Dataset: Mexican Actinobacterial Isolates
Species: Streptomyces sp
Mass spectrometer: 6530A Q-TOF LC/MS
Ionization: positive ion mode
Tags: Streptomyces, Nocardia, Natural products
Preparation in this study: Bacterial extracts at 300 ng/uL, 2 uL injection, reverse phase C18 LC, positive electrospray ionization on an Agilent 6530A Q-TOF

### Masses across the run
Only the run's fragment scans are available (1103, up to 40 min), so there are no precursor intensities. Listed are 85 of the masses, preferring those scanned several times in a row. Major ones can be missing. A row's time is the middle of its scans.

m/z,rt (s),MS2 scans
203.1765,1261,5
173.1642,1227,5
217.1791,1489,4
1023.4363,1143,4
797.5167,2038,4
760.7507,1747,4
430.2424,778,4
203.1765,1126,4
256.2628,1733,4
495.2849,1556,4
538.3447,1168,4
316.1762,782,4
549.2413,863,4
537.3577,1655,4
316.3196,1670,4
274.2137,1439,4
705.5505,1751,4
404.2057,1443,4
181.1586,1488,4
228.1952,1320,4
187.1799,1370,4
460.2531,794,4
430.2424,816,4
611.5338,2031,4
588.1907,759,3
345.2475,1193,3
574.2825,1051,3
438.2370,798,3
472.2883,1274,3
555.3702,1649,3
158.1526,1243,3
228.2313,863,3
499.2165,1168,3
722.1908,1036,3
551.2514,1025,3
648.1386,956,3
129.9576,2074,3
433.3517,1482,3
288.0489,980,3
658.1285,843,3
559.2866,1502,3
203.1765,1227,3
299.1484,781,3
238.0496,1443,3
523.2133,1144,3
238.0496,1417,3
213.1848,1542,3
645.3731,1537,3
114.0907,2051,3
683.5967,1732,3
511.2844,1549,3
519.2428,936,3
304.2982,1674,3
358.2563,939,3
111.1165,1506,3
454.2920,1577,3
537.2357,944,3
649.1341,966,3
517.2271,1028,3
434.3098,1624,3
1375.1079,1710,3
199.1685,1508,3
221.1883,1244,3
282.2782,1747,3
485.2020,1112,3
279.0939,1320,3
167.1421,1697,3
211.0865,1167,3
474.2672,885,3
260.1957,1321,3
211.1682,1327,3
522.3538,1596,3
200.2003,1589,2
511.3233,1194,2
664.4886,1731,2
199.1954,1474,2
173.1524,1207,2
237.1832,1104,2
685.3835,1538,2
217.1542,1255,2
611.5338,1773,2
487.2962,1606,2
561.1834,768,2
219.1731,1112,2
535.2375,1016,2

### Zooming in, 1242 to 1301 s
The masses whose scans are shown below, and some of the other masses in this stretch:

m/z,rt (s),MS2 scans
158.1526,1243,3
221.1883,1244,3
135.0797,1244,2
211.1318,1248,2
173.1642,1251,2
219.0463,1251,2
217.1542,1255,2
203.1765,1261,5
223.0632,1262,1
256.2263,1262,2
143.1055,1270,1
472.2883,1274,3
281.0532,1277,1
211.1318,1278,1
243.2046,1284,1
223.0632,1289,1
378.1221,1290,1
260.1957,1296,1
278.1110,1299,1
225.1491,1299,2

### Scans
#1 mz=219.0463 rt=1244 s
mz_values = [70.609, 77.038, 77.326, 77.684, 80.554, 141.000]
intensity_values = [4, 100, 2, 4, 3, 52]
[M+H]+ of C12H10O2S: Diphenylsulfone, O=S(=O)(c1ccccc1)c1ccccc1. Confidence 0.92.
Ranked candidates for C12H10O2S [M+H]+: Diphenylsulfone, O=S(=O)(c1ccccc1)c1ccccc1: 0.92; something else: 0.08
Peak assignments: 141.000 = C6H5O2S+ (piece *S(=O)(=O)c1ccccc1); 77.038 = C6H5+ phenyl

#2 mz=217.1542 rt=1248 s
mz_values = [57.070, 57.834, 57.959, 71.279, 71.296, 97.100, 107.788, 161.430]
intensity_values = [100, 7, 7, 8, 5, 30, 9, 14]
Ion formula probably C10H21N2O3+. Confidence 0.52.
Peak assignments: 97.100 = C7H13+; 57.070 = C4H9+

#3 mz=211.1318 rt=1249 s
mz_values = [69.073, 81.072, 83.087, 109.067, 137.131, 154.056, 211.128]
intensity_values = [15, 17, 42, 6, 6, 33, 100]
Neutral losses: C2H2O3 to 137.131. Small ions: 83.087 C6H11+.

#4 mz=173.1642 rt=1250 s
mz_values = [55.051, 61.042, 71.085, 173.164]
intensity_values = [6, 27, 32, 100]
Ion C9H21N2O+, likely [M+H]+ of C9H20N2O; structure open.

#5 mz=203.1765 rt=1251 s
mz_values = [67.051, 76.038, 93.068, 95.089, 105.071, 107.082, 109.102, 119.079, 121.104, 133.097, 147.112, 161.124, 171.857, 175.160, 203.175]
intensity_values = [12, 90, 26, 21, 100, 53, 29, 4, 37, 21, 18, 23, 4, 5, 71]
Neutral losses: C4H8 to 147.112. Small ions: 109.102 C8H13+. Tentative formulas, best first: C10H23N2O2+ 0.38.

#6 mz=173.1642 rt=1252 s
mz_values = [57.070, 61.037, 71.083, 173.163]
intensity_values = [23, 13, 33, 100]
Ion formula probably C9H21N2O+. A better scan would help confirm this.

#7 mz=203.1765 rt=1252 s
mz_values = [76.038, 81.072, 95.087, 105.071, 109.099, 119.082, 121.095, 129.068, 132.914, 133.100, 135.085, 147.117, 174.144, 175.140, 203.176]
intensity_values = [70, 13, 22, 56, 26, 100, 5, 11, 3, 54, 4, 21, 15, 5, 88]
Small ions: 76.038 C2H6NO2+. Tentative formulas, best first: C10H23N2O2+ 0.19.

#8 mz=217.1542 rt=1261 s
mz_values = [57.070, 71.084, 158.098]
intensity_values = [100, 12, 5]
Ion C10H21N2O3+, likely [M+H]+ of C10H20N2O3; structure open. Confidence 0.78.
Peak assignments: 71.084 = C5H11+; 57.070 = C4H9+

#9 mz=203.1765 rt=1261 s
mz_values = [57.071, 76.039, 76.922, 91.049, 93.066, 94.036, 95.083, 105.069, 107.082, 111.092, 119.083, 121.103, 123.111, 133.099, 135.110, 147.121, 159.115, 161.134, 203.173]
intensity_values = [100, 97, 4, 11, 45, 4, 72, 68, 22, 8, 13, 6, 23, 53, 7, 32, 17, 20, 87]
Small ions: 76.039 C2H6NO2+, 57.071 C4H9+.

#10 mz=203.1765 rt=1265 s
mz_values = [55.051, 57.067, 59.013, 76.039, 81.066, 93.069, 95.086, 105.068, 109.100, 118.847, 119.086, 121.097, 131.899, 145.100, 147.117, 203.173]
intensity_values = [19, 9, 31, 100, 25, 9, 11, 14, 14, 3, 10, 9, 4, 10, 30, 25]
Small ions: 76.039 C2H6NO2+, 59.013 C2H3O2+.

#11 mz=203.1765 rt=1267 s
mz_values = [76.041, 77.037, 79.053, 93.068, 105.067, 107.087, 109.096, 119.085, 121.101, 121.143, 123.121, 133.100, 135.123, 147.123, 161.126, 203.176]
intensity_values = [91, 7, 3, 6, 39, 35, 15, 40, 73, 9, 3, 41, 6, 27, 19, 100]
Small ions: 76.041 C2H6NO2+. Tentative formulas, best first: C10H23N2O2+ 0.09.

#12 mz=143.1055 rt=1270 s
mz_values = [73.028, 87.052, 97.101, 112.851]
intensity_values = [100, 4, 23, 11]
Ion C8H15O2+, likely [M+H]+ of C8H14O2; structure open. Confidence 0.90.
Peak assignments: 97.101 = C7H13+ (loss of CH2O2); 73.028 = C3H5O2+ (loss of C5H10)

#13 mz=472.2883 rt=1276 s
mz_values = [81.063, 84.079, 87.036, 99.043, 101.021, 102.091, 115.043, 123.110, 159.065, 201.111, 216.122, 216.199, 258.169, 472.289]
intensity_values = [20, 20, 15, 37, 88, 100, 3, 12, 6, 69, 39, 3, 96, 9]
Small ions: 84.079 C5H10N+. Commonly read as 84.079 (lysine or pipecolate immonium), though other structures fit. Tentative formulas, best first: C24H42NO8+ 0.24.

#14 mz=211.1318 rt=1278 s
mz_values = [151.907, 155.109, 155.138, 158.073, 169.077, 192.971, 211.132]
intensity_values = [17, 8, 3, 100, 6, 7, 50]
Tentative formulas, best first: C12H19O3+ 0.15.

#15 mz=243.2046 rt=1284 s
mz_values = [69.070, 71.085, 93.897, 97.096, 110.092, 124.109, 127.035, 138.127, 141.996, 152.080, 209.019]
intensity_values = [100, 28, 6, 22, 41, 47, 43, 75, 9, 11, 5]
Ion formula probably C13H27N2O2+. A better scan would help confirm this. Confidence 0.78.
Peak assignments: 138.127 = C9H16N+; 71.085 = C5H11+; 69.070 = C5H9+

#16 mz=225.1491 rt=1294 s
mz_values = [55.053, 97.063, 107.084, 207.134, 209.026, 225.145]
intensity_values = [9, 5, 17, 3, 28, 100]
Ion formula probably C13H21O3+.

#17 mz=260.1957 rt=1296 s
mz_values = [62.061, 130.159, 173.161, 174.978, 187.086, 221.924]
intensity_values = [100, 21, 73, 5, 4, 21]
Small ions: 130.159 C8H20N+, 62.061 C2H8NO+.

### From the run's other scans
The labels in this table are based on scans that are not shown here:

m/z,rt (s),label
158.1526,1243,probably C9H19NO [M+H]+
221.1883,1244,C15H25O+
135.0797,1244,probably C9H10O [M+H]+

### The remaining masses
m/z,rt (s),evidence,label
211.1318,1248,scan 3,unlabelled
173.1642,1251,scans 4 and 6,probably C9H20N2O [M+H]+
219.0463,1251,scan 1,"Diphenylsulfone, C12H10O2S [M+H]+, usually a lab contaminant"
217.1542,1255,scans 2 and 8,probably C10H20N2O3 [M+H]+
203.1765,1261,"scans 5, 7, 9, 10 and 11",unlabelled
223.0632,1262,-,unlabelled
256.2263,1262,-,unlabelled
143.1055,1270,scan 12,probably C8H14O2 [M+H]+
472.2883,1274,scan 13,unlabelled
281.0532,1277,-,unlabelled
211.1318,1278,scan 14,unlabelled
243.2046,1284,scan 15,tentatively C13H27N2O2+
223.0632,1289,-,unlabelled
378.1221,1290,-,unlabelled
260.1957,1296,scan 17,unlabelled
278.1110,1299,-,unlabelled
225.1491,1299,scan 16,tentatively C13H21O3+